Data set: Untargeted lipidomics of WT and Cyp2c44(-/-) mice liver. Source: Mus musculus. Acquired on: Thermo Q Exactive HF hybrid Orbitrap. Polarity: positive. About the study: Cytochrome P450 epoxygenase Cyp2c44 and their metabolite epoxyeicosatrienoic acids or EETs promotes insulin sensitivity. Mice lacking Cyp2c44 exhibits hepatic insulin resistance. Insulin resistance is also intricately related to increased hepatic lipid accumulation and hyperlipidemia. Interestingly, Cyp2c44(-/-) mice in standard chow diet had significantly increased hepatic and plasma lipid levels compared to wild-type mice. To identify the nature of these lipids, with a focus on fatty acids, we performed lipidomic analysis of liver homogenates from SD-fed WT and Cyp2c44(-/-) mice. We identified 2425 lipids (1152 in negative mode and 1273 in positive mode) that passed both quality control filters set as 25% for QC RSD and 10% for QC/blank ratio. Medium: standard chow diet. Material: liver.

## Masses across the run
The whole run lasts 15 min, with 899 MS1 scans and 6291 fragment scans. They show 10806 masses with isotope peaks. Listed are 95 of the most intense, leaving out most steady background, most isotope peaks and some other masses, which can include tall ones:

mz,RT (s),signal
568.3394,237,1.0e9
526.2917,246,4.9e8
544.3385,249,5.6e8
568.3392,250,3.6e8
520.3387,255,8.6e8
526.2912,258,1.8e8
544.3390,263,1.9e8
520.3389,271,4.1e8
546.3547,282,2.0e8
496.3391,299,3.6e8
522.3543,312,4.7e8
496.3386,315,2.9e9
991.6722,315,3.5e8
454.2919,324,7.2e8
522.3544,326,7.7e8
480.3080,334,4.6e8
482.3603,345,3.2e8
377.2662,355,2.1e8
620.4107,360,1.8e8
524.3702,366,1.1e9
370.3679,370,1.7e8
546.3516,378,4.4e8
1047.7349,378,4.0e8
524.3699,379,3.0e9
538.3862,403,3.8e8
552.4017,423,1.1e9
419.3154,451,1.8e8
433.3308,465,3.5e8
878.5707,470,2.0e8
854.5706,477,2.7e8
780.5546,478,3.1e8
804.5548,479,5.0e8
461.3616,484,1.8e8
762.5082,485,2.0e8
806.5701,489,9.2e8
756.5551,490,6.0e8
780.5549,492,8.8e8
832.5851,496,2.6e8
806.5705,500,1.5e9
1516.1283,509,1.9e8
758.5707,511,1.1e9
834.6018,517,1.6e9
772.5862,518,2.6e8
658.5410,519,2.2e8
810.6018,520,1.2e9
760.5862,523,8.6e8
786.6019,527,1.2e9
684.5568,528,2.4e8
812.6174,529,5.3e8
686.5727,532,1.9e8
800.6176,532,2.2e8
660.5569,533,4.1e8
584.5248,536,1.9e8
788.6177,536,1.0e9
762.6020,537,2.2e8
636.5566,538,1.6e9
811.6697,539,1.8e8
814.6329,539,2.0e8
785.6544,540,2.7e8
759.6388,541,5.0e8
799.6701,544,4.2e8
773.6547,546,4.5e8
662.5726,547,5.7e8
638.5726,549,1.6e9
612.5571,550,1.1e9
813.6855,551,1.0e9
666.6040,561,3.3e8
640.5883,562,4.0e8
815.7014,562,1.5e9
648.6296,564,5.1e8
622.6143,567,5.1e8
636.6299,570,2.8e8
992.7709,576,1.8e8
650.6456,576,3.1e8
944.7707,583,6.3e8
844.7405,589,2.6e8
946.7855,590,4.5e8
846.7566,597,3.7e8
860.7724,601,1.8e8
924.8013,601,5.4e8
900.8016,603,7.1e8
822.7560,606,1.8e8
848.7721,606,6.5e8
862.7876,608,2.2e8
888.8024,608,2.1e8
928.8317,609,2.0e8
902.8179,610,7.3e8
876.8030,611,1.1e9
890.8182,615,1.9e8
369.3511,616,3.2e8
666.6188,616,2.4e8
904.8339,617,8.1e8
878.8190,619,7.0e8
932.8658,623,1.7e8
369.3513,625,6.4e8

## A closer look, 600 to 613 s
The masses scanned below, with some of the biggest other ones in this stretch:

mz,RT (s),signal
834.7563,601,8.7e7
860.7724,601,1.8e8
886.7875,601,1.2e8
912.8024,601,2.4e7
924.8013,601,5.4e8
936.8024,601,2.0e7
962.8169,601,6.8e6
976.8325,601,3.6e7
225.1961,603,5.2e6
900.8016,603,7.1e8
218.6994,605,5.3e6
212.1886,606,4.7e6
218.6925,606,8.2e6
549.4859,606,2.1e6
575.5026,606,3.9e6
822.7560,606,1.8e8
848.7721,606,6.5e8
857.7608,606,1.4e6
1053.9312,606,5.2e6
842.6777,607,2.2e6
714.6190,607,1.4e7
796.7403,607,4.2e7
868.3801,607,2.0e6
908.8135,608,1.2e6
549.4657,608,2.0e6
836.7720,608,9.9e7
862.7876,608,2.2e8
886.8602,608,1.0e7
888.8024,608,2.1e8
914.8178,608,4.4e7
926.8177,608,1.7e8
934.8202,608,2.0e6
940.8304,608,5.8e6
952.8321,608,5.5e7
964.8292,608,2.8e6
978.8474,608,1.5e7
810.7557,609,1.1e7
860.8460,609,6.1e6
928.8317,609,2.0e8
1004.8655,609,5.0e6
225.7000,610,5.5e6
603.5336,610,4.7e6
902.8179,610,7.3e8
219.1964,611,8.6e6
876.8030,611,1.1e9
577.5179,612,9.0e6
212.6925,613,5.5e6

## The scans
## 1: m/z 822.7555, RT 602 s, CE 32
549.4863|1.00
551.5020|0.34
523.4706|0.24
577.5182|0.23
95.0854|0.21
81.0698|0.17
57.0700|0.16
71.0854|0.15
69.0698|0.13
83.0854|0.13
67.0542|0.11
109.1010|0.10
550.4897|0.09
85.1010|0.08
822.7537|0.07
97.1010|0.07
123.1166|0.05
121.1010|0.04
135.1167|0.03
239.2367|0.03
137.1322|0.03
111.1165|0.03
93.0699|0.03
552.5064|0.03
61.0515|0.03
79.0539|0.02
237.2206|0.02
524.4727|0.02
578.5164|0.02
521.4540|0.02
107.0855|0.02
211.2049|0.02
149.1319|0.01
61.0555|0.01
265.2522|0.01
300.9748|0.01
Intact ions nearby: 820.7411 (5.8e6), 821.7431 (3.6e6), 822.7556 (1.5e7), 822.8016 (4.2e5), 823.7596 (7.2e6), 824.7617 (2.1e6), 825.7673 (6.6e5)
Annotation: Level 3: TG 48:1 | C51H96O6 | [M+NH4]+. Only the total of carbons and double bonds is known.
Peaks:
  822.7537 = C51H100NO6+ precursor
  577.5182 = C37H69O4+
  551.5020 = C35H67O4+
  549.4863 = C35H65O4+
  523.4706 = C33H63O4+
  109.1010 = C8H13+
  97.1010 = C7H13+
  95.0854 = C7H11+
  85.1010 = C6H13+
  83.0854 = C6H11+
  81.0698 = C6H9+
  71.0854 = C5H11+
  69.0698 = C5H9+
  67.0542 = C5H7+
  57.0700 = C4H9+

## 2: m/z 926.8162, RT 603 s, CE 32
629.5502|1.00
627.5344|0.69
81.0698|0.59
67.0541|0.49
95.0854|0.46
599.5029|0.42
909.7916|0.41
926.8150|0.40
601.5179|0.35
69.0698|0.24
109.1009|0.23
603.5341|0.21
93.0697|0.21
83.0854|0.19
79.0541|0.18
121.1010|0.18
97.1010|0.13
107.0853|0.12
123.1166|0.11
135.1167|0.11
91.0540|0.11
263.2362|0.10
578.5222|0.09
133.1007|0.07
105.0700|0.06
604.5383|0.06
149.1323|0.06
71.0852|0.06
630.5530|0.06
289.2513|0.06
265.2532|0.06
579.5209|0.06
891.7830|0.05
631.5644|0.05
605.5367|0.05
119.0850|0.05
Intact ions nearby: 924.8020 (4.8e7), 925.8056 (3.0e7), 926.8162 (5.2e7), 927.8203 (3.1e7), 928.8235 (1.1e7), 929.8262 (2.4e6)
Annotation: Lipid: TG 56:5 (C59H104O6, [M+NH4]+).
Peaks:
  926.8150 = C59H108NO6+ precursor
  909.7916 = C59H105O6+ loss of NH3
  891.7830 = C59H103O5+ loss of H2O + NH3
  631.5644 = C41H75O4+
  629.5502 = C41H73O4+
  627.5344 = C41H71O4+
  603.5341 = C39H71O4+
  601.5179 = C39H69O4+
  599.5029 = C39H67O4+
  289.2513 = C20H33O+
  265.2532 = C18H33O+
  263.2362 = C18H31O+
  149.1323 = C11H17+
  135.1167 = C10H15+
  133.1007 = C10H13+
  119.0850 = C9H11+
  109.1009 = C8H13+
  107.0853 = C8H11+
  105.0700 = C8H9+
  97.1010 = C7H13+
  95.0854 = C7H11+
  93.0697 = C7H9+
  91.0540 = C7H7+
  83.0854 = C6H11+
  81.0698 = C6H9+
  79.0541 = C6H7+
  71.0852 = C5H11+
  69.0698 = C5H9+
  67.0541 = C5H7+

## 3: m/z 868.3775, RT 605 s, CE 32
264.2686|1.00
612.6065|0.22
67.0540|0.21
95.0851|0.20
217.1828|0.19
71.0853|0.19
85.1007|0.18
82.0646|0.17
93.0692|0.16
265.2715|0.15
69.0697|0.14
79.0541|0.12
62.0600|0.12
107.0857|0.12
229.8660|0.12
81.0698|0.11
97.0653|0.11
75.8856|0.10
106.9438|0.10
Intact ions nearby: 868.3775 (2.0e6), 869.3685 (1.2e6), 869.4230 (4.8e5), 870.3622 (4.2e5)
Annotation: Low-mass fragments fit 107.0857 C8H11+, 97.0653 C6H9O+, 95.0851 C7H11+, 93.0692 C7H9+, 85.1007 C6H13+, 82.0646 C5H8N+, 81.0698 C6H9+, 79.0541 C6H7+, 71.0853 C5H11+, 69.0697 C5H9+, 67.0540 C5H7+, 62.0600 C2H8NO+. No confident formula. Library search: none.

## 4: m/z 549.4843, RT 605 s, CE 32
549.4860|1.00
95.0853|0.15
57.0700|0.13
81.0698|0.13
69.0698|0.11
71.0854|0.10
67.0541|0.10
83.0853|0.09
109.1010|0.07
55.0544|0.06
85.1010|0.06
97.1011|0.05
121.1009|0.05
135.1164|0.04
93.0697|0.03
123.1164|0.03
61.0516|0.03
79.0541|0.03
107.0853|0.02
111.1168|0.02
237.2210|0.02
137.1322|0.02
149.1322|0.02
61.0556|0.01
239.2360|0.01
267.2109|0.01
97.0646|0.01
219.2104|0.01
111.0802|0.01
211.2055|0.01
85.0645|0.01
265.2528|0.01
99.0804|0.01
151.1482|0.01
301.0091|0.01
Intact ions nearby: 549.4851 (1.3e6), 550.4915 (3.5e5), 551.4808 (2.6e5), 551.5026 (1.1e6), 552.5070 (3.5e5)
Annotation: Appears at about the same time as scan 1, which has this ion among its fragments, so it may be a piece broken off in the ion source. From this scan alone: Likely formula C35H66O5 ([M+H-H2O]+, ion C35H65O4+). (p = 0.97). Likely class: Glycerolipids.
Peaks:
  549.4860 = C35H65O4+ precursor
  267.2109 = C20H27+
  265.2528 = C18H33O+
  239.2360 = C16H31O+
  237.2210 = C16H29O+
  219.2104 = C16H27+
  211.2055 = C14H27O+
  149.1322 = C11H17+
  137.1322 = C10H17+
  135.1164 = C10H15+
  111.1168 = C8H15+
  111.0802 = C7H11O+
  109.1010 = C8H13+
  107.0853 = C8H11+
  97.1011 = C7H13+
  97.0646 = C6H9O+
  95.0853 = C7H11+
  93.0697 = C7H9+
  85.1010 = C6H13+
  85.0645 = C5H9O+
  83.0853 = C6H11+
  81.0698 = C6H9+
  79.0541 = C6H7+
  71.0854 = C5H11+
  69.0698 = C5H9+
  67.0541 = C5H7+
  57.0700 = C4H9+
  55.0544 = C4H7+

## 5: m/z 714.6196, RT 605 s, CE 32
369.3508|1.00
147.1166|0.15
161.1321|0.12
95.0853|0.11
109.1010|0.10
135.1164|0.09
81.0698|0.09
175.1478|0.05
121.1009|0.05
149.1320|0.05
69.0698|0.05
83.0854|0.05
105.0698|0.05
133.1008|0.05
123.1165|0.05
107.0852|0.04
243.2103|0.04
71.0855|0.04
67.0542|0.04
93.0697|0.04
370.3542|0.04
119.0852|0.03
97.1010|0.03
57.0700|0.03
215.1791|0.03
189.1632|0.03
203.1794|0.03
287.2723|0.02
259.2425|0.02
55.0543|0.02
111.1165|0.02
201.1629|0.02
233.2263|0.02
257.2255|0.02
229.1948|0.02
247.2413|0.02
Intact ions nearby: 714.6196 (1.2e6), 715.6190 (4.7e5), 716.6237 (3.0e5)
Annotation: Fragments are those of a cholesteryl ester. Mass fits CE 22:6, C49H76O2, as [M+NH4]+.
Peaks:
  369.3508 = C27H45+
  175.1478 = C13H19+
  161.1321 = C12H17+
  149.1320 = C11H17+
  147.1166 = C11H15+
  135.1164 = C10H15+
  133.1008 = C10H13+
  109.1010 = C8H13+
  107.0852 = C8H11+
  105.0698 = C8H9+
  95.0853 = C7H11+
  83.0854 = C6H11+
  81.0698 = C6H9+
  69.0698 = C5H9+

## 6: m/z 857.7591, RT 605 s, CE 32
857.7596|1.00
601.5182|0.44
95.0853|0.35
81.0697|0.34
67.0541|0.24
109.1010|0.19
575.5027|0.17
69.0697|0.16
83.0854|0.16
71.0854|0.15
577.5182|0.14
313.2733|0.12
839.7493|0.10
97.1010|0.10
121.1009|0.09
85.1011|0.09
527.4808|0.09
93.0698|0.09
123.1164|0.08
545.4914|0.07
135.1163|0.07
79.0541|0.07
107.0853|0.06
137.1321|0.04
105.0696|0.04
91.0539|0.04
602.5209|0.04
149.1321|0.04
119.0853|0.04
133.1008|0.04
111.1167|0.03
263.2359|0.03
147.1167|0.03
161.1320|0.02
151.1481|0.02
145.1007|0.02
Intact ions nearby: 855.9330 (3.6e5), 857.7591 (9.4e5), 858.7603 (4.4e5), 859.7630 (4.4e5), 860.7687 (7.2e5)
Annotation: Likely formula C55H100O6 ([M+H]+, ion C55H101O6+). (p = 0.84).
Peaks:
  857.7596 = C55H101O6+ precursor
  839.7493 = C55H99O5+ loss of H2O
  601.5182 = C39H69O4+
  577.5182 = C37H69O4+
  575.5027 = C37H67O4+
  545.4914 = C36H65O3+
  527.4808 = C36H63O2+
  313.2733 = C19H37O3+
  263.2359 = C18H31O+
  161.1320 = C12H17+
  151.1481 = C11H19+
  149.1321 = C11H17+
  147.1167 = C11H15+
  145.1007 = C11H13+
  137.1321 = C10H17+
  135.1163 = C10H15+
  133.1008 = C10H13+
  119.0853 = C9H11+
  111.1167 = C8H15+
  109.1010 = C8H13+
  107.0853 = C8H11+
  105.0696 = C8H9+
  97.1010 = C7H13+
  95.0853 = C7H11+
  93.0698 = C7H9+
  91.0539 = C7H7+
  85.1011 = C6H13+
  83.0854 = C6H11+
  81.0697 = C6H9+
  79.0541 = C6H7+
  71.0854 = C5H11+
  69.0697 = C5H9+
  67.0541 = C5H7+

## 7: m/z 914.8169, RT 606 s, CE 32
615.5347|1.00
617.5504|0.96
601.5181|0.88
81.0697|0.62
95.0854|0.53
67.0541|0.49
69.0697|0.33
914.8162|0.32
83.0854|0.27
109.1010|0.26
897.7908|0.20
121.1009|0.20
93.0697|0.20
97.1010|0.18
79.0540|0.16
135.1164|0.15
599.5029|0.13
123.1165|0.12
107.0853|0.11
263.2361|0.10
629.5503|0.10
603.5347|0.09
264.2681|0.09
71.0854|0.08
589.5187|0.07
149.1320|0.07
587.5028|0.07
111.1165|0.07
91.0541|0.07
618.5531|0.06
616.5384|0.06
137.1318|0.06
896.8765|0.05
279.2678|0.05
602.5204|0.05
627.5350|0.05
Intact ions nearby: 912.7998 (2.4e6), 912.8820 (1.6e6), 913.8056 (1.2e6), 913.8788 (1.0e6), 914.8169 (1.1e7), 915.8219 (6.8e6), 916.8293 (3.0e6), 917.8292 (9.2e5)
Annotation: [M+NH4]+ of TG 55:4, C58H104O6 (rule-based lipid annotation).
Peaks:
  914.8162 = C58H108NO6+ precursor
  897.7908 = C58H105O6+ loss of NH3
  629.5503 = C41H73O4+
  627.5350 = C41H71O4+
  617.5504 = C40H73O4+
  615.5347 = C40H71O4+
  603.5347 = C39H71O4+
  601.5181 = C39H69O4+
  599.5029 = C39H67O4+
  589.5187 = C38H69O4+
  587.5028 = C38H67O4+
  279.2678 = C19H35O+
  264.2681 = C18H34N+
  263.2361 = C18H31O+
  149.1320 = C11H17+
  137.1318 = C10H17+
  135.1164 = C10H15+
  111.1165 = C8H15+
  109.1010 = C8H13+
  107.0853 = C8H11+
  97.1010 = C7H13+
  95.0854 = C7H11+
  93.0697 = C7H9+
  91.0541 = C7H7+
  83.0854 = C6H11+
  81.0697 = C6H9+
  79.0540 = C6H7+
  71.0854 = C5H11+
  69.0697 = C5H9+
  67.0541 = C5H7+

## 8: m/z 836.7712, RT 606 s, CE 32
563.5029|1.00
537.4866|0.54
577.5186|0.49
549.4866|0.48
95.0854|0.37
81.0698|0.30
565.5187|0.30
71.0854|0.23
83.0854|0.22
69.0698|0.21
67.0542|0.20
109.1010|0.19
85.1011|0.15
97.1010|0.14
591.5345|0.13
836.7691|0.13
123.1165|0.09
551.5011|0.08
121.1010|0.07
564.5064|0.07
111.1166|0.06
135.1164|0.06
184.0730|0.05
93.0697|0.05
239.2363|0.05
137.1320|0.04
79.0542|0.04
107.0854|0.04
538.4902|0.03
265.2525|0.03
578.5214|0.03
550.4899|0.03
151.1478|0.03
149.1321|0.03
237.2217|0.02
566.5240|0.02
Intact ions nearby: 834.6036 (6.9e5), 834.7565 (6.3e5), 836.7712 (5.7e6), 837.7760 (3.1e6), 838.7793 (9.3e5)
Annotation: Lipid: TG 49:1 (C52H98O6, [M+NH4]+).
Peaks:
  836.7691 = C52H102NO6+ precursor
  591.5345 = C38H71O4+
  577.5186 = C37H69O4+
  565.5187 = C36H69O4+
  563.5029 = C36H67O4+
  551.5011 = C35H67O4+
  549.4866 = C35H65O4+
  537.4866 = C34H65O4+
  239.2363 = C16H31O+
  137.1320 = C10H17+
  135.1164 = C10H15+
  111.1166 = C8H15+
  109.1010 = C8H13+
  97.1010 = C7H13+
  95.0854 = C7H11+
  93.0697 = C7H9+
  85.1011 = C6H13+
  83.0854 = C6H11+
  81.0698 = C6H9+
  79.0542 = C6H7+
  71.0854 = C5H11+
  69.0698 = C5H9+
  67.0542 = C5H7+

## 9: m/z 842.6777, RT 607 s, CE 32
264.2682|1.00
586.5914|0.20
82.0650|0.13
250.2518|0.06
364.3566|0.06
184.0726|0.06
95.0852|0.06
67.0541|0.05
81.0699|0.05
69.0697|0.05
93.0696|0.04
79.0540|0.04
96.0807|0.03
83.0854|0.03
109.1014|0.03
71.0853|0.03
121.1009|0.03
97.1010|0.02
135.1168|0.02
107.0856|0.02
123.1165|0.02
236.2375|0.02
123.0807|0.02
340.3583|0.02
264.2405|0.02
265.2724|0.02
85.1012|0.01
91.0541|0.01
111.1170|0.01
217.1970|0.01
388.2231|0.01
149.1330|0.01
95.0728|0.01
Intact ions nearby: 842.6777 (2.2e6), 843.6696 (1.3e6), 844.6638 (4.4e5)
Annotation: Low-mass fragments fit 95.0852 C7H11+, 82.0650 C5H8N+, 67.0541 C5H7+. No confident formula. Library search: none.

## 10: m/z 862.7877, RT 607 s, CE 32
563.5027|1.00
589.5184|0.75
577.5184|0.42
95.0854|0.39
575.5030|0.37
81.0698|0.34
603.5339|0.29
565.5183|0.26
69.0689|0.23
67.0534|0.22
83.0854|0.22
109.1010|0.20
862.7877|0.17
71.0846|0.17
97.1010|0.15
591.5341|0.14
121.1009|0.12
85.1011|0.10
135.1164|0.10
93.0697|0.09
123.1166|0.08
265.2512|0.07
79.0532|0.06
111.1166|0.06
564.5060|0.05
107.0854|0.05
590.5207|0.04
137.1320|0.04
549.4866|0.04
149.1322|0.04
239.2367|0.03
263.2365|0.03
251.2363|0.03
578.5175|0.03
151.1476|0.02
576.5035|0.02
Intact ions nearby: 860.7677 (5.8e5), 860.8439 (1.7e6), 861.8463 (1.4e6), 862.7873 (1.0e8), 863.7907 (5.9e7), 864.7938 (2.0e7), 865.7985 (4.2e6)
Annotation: [M+NH4]+ of TG 51:2, C54H100O6 (rule-based lipid annotation). Only the total of carbons and double bonds is known.
Peaks:
  862.7877 = C54H104NO6+ precursor
  603.5339 = C39H71O4+
  591.5341 = C38H71O4+
  589.5184 = C38H69O4+
  577.5184 = C37H69O4+
  575.5030 = C37H67O4+
  565.5183 = C36H69O4+
  563.5027 = C36H67O4+
  549.4866 = C35H65O4+
  265.2512 = C18H33O+
  149.1322 = C11H17+
  137.1320 = C10H17+
  135.1164 = C10H15+
  111.1166 = C8H15+
  109.1010 = C8H13+
  107.0854 = C8H11+
  97.1010 = C7H13+
  95.0854 = C7H11+
  93.0697 = C7H9+
  85.1011 = C6H13+
  83.0854 = C6H11+
  81.0698 = C6H9+
  79.0532 = C6H7+
  71.0846 = C5H11+
  69.0689 = C5H9+
  67.0534 = C5H7+

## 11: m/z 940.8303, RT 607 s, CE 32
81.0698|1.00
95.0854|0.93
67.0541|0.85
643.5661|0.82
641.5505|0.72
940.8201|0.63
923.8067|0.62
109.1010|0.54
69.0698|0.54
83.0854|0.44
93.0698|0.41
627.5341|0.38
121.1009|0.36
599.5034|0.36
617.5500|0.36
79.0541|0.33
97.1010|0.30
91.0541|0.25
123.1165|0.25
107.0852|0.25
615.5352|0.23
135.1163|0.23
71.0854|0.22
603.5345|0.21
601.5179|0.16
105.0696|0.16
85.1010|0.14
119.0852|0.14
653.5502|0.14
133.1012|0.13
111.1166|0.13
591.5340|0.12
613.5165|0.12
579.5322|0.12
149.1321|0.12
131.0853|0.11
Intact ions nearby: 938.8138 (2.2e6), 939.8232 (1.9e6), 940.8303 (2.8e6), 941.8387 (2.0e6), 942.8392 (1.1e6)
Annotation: Level 3: TG 57:5 | C60H106O6 | [M+NH4]+. Sum composition; the individual chains are not resolved.
Peaks:
  940.8201 = C60H110NO6+ precursor
  923.8067 = C60H107O6+ loss of NH3
  653.5502 = C43H73O4+
  643.5661 = C42H75O4+
  641.5505 = C42H73O4+
  627.5341 = C41H71O4+
  617.5500 = C40H73O4+
  615.5352 = C40H71O4+
  613.5165 = C40H69O4+
  603.5345 = C39H71O4+
  601.5179 = C39H69O4+
  599.5034 = C39H67O4+
  591.5340 = C38H71O4+
  579.5322 = C37H71O4+
  149.1321 = C11H17+
  135.1163 = C10H15+
  133.1012 = C10H13+
  131.0853 = C10H11+
  119.0852 = C9H11+
  111.1166 = C8H15+
  109.1010 = C8H13+
  107.0852 = C8H11+
  105.0696 = C8H9+
  97.1010 = C7H13+
  95.0854 = C7H11+
  93.0698 = C7H9+
  91.0541 = C7H7+
  85.1010 = C6H13+
  83.0854 = C6H11+
  81.0698 = C6H9+
  79.0541 = C6H7+
  71.0854 = C5H11+
  69.0698 = C5H9+
  67.0541 = C5H7+

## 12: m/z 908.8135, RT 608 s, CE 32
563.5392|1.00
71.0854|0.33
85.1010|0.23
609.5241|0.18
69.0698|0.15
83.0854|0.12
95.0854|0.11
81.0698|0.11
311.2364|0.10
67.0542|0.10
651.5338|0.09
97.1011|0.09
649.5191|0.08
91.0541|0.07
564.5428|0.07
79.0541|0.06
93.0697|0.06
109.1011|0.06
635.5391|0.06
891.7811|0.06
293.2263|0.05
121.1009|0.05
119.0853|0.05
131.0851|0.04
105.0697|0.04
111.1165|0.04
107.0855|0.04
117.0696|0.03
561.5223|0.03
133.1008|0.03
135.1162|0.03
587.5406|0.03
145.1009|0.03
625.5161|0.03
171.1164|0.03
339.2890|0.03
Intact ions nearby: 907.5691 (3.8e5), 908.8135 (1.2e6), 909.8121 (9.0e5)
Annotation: Likely formula C59H102O5 ([M+NH4]+, ion C59H106NO5+). (p = 0.92).
Peaks:
  891.7811 = C59H103O5+ loss of NH3
  651.5338 = C43H71O4+
  635.5391 = C43H71O3+
  609.5241 = C41H69O3+
  563.5392 = C37H71O3+
  311.2364 = C22H31O+
  293.2263 = C22H29+
  131.0851 = C10H11+
  119.0853 = C9H11+
  111.1165 = C8H15+
  109.1011 = C8H13+
  105.0697 = C8H9+
  97.1011 = C7H13+
  95.0854 = C7H11+
  93.0697 = C7H9+
  91.0541 = C7H7+
  85.1010 = C6H13+
  83.0854 = C6H11+
  81.0698 = C6H9+
  79.0541 = C6H7+
  71.0854 = C5H11+
  69.0698 = C5H9+
  67.0542 = C5H7+

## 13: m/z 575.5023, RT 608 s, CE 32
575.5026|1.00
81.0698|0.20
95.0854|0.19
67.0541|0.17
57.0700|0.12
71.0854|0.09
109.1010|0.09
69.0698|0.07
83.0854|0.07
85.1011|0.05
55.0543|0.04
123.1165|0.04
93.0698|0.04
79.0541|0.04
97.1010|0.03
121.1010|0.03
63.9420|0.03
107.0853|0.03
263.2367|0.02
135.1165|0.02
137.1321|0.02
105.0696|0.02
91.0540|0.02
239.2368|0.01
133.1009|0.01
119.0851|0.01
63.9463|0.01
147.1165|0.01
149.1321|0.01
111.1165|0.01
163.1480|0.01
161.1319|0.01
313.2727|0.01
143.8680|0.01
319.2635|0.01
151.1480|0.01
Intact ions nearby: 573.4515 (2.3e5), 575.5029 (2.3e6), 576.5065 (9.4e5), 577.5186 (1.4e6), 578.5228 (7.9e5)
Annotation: Ion formula C37H67O4+; adduct and structure open. (p = 1.00).
Peaks:
  575.5026 = C37H67O4+ precursor
  313.2727 = C19H37O3+
  263.2367 = C18H31O+
  239.2368 = C16H31O+
  163.1480 = C12H19+
  161.1319 = C12H17+
  149.1321 = C11H17+
  147.1165 = C11H15+
  137.1321 = C10H17+
  135.1165 = C10H15+
  133.1009 = C10H13+
  119.0851 = C9H11+
  111.1165 = C8H15+
  109.1010 = C8H13+
  107.0853 = C8H11+
  105.0696 = C8H9+
  97.1010 = C7H13+
  95.0854 = C7H11+
  93.0698 = C7H9+
  91.0540 = C7H7+
  85.1011 = C6H13+
  83.0854 = C6H11+
  81.0698 = C6H9+
  79.0541 = C6H7+
  71.0854 = C5H11+
  69.0698 = C5H9+
  67.0541 = C5H7+
  57.0700 = C4H9+
  55.0543 = C4H7+

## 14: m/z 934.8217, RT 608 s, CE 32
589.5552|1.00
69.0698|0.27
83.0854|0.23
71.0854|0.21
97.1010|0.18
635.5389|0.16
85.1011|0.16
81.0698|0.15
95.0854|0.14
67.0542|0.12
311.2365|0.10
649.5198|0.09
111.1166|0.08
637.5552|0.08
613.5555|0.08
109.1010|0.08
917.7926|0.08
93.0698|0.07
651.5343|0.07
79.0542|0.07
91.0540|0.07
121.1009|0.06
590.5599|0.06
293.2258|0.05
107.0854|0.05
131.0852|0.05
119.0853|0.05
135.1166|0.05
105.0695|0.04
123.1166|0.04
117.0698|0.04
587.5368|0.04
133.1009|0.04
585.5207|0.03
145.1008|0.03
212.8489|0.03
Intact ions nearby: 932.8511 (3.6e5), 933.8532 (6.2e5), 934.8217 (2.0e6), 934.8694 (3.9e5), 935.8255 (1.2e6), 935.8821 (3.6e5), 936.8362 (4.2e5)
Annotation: Best ion formula, uncertain: C61H108NO5+.
Peaks:
  917.7926 = C61H105O5+ loss of NH3
  651.5343 = C43H71O4+
  649.5198 = C43H69O4+
  637.5552 = C43H73O3+
  635.5389 = C43H71O3+
  613.5555 = C41H73O3+
  589.5552 = C39H73O3+
  311.2365 = C22H31O+
  293.2258 = C22H29+
  135.1166 = C10H15+
  131.0852 = C10H11+
  119.0853 = C9H11+
  111.1166 = C8H15+
  109.1010 = C8H13+
  107.0854 = C8H11+
  105.0695 = C8H9+
  97.1010 = C7H13+
  95.0854 = C7H11+
  93.0698 = C7H9+
  91.0540 = C7H7+
  85.1011 = C6H13+
  83.0854 = C6H11+
  81.0698 = C6H9+
  79.0542 = C6H7+
  71.0854 = C5H11+
  69.0698 = C5H9+
  67.0542 = C5H7+

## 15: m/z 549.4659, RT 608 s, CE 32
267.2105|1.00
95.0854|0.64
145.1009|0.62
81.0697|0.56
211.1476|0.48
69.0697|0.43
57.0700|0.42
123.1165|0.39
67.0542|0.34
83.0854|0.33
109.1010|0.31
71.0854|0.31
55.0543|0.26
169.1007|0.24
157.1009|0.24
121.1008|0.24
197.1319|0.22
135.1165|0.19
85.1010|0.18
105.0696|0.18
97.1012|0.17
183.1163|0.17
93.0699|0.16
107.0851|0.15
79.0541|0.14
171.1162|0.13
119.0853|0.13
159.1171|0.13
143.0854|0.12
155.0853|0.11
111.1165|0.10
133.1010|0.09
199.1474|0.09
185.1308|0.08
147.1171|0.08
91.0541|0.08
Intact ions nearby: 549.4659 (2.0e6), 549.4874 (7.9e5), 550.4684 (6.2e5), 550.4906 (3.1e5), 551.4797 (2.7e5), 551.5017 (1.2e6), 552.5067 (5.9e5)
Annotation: Best ion formula, uncertain: C38H61O2+. (p = 0.86).
Peaks:
  267.2105 = C20H27+
  211.1476 = C16H19+
  199.1474 = C15H19+
  197.1319 = C15H17+
  183.1163 = C14H15+
  171.1162 = C13H15+
  169.1007 = C13H13+
  159.1171 = C12H15+
  157.1009 = C12H13+
  155.0853 = C12H11+
  147.1171 = C11H15+
  145.1009 = C11H13+
  143.0854 = C11H11+
  135.1165 = C10H15+
  133.1010 = C10H13+
  119.0853 = C9H11+
  111.1165 = C8H15+
  109.1010 = C8H13+
  107.0851 = C8H11+
  105.0696 = C8H9+
  97.1012 = C7H13+
  95.0854 = C7H11+
  93.0699 = C7H9+
  91.0541 = C7H7+
  85.1010 = C6H13+
  83.0854 = C6H11+
  81.0697 = C6H9+
  79.0541 = C6H7+
  71.0854 = C5H11+
  69.0697 = C5H9+
  67.0542 = C5H7+
  57.0700 = C4H9+
  55.0543 = C4H7+

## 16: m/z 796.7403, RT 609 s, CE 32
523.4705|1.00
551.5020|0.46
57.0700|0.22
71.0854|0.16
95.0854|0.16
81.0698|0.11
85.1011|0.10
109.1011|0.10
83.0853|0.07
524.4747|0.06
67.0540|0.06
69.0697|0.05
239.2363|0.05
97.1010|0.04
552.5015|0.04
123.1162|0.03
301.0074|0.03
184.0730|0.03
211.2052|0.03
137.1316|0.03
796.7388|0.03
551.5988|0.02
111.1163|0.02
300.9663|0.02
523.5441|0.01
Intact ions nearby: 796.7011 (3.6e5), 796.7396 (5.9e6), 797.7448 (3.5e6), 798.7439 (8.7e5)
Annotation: Lipid: TG 46:0 (C49H94O6, [M+NH4]+). Only the total of carbons and double bonds is known.
Peaks:
  796.7388 = C49H98NO6+ precursor
  551.5020 = C35H67O4+
  523.4705 = C33H63O4+
  239.2363 = C16H31O+
  109.1011 = C8H13+
  97.1010 = C7H13+
  95.0854 = C7H11+
  85.1011 = C6H13+
  83.0853 = C6H11+
  81.0698 = C6H9+
  71.0854 = C5H11+
  69.0697 = C5H9+
  67.0540 = C5H7+
  57.0700 = C4H9+

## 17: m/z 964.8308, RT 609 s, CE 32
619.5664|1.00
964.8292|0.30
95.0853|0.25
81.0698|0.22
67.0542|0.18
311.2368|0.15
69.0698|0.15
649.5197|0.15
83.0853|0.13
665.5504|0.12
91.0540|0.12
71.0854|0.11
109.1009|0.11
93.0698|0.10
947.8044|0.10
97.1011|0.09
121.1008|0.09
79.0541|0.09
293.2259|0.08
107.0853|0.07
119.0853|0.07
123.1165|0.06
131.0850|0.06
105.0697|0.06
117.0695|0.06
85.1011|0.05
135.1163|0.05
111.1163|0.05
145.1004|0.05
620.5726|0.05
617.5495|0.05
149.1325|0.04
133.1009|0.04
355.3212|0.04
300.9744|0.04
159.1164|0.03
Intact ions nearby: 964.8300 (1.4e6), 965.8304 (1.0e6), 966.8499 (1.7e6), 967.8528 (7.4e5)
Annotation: triacylglycerol; TG 59:7; C62H106O6; [M+NH4]+. Only the total of carbons and double bonds is known.
Peaks:
  964.8292 = C62H110NO6+ precursor
  947.8044 = C62H107O6+ loss of NH3
  665.5504 = C44H73O4+
  649.5197 = C43H69O4+
  619.5664 = C40H75O4+
  617.5495 = C40H73O4+
  311.2368 = C22H31O+
  293.2259 = C22H29+
  145.1004 = C11H13+
  135.1163 = C10H15+
  131.0850 = C10H11+
  119.0853 = C9H11+
  117.0695 = C9H9+
  111.1163 = C8H15+
  109.1009 = C8H13+
  107.0853 = C8H11+
  105.0697 = C8H9+
  97.1011 = C7H13+
  95.0853 = C7H11+
  93.0698 = C7H9+
  91.0540 = C7H7+
  85.1011 = C6H13+
  83.0853 = C6H11+
  81.0698 = C6H9+
  79.0541 = C6H7+
  71.0854 = C5H11+
  69.0698 = C5H9+
  67.0542 = C5H7+

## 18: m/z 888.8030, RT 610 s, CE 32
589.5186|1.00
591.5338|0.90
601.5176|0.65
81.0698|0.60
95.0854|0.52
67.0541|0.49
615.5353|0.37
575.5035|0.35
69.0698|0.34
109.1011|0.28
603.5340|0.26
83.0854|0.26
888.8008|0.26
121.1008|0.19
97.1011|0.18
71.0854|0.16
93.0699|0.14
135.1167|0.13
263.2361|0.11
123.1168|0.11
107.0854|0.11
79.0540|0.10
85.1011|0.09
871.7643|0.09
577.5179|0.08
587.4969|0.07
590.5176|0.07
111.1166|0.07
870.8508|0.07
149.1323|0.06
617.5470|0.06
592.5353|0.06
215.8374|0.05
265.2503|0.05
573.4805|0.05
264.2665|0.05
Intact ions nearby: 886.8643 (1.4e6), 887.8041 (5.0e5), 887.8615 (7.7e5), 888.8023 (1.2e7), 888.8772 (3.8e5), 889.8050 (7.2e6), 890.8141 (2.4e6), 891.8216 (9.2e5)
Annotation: Level 3: TG 53:3 | C56H102O6 | [M+NH4]+. Sum composition; the individual chains are not resolved.
Peaks:
  888.8008 = C56H106NO6+ precursor
  617.5470 = C40H73O4+
  615.5353 = C40H71O4+
  603.5340 = C39H71O4+
  601.5176 = C39H69O4+
  591.5338 = C38H71O4+
  589.5186 = C38H69O4+
  577.5179 = C37H69O4+
  575.5035 = C37H67O4+
  264.2665 = C18H34N+
  263.2361 = C18H31O+
  149.1323 = C11H17+
  135.1167 = C10H15+
  111.1166 = C8H15+
  109.1011 = C8H13+
  107.0854 = C8H11+
  97.1011 = C7H13+
  95.0854 = C7H11+
  93.0699 = C7H9+
  85.1011 = C6H13+
  83.0854 = C6H11+
  81.0698 = C6H9+
  79.0540 = C6H7+
  71.0854 = C5H11+
  69.0698 = C5H9+
  67.0541 = C5H7+

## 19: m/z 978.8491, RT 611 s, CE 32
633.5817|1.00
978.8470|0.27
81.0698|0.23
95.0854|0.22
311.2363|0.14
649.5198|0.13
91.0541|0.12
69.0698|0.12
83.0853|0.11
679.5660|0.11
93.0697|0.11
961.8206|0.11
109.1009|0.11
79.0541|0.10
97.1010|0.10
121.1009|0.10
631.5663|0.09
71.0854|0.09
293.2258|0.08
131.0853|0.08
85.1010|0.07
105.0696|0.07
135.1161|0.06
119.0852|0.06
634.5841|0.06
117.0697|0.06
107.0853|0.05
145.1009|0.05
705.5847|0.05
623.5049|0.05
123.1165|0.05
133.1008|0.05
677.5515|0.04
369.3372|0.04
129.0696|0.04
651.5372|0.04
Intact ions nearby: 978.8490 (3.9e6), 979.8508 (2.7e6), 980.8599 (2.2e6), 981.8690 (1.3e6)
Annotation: Lipid: TG 60:7 (C63H108O6, [M+NH4]+).
Peaks:
  978.8470 = C63H112NO6+ precursor
  961.8206 = C63H109O6+ loss of NH3
  705.5847 = C47H77O4+
  679.5660 = C45H75O4+
  649.5198 = C43H69O4+
  633.5817 = C41H77O4+
  631.5663 = C41H75O4+
  623.5049 = C41H67O4+
  311.2363 = C22H31O+
  293.2258 = C22H29+
  145.1009 = C11H13+
  135.1161 = C10H15+
  133.1008 = C10H13+
  131.0853 = C10H11+
  119.0852 = C9H11+
  117.0697 = C9H9+
  109.1009 = C8H13+
  107.0853 = C8H11+
  105.0696 = C8H9+
  97.1010 = C7H13+
  95.0854 = C7H11+
  93.0697 = C7H9+
  91.0541 = C7H7+
  85.1010 = C6H13+
  83.0853 = C6H11+
  81.0698 = C6H9+
  79.0541 = C6H7+
  71.0854 = C5H11+
  69.0698 = C5H9+

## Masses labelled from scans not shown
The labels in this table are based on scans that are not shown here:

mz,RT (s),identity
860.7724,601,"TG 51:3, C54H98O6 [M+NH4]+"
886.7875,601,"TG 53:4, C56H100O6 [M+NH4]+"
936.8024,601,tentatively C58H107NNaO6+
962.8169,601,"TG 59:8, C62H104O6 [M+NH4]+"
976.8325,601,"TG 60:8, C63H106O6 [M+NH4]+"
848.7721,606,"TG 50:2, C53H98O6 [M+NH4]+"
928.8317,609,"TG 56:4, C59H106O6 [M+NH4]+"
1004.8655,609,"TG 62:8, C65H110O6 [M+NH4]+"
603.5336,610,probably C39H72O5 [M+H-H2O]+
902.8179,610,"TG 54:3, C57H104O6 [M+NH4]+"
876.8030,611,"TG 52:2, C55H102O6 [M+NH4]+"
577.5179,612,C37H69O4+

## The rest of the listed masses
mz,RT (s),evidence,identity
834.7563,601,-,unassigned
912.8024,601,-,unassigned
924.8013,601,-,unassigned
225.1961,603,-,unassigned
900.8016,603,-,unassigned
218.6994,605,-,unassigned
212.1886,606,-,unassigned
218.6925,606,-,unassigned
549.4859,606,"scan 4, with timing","C35H65O4+, probably an in-source fragment of the molecule that gives 822.7560 (TG 48:1)"
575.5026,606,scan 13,C37H67O4+
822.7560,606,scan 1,"TG 48:1, C51H96O6 [M+NH4]+"
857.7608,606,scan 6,probably C55H100O6 [M+H]+
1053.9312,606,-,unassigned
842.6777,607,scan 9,unassigned
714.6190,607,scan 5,"CE 22:6, C49H76O2 [M+NH4]+"
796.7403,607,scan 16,"TG 46:0, C49H94O6 [M+NH4]+"
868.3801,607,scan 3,unassigned
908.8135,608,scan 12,probably C59H102O5 [M+NH4]+
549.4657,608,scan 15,tentatively C38H61O2+
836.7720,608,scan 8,"TG 49:1, C52H98O6 [M+NH4]+"
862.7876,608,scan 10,"TG 51:2, C54H100O6 [M+NH4]+"
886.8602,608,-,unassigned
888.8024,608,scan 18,"TG 53:3, C56H102O6 [M+NH4]+"
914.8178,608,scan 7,"TG 55:4, C58H104O6 [M+NH4]+"
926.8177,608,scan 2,"TG 56:5, C59H104O6 [M+NH4]+"
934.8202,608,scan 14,tentatively C61H108NO5+
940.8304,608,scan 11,"TG 57:5, C60H106O6 [M+NH4]+"
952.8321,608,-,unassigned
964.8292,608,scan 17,"TG 59:7, C62H106O6 [M+NH4]+"
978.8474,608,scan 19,"TG 60:7, C63H108O6 [M+NH4]+"
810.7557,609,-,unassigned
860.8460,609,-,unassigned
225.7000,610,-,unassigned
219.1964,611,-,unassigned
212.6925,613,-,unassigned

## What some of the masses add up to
- At 606 s, 2 masses probably come from one molecule, TG 48:1 (C51H96O6): 822.7560 [M+NH4]+ and 549.4859 fragment.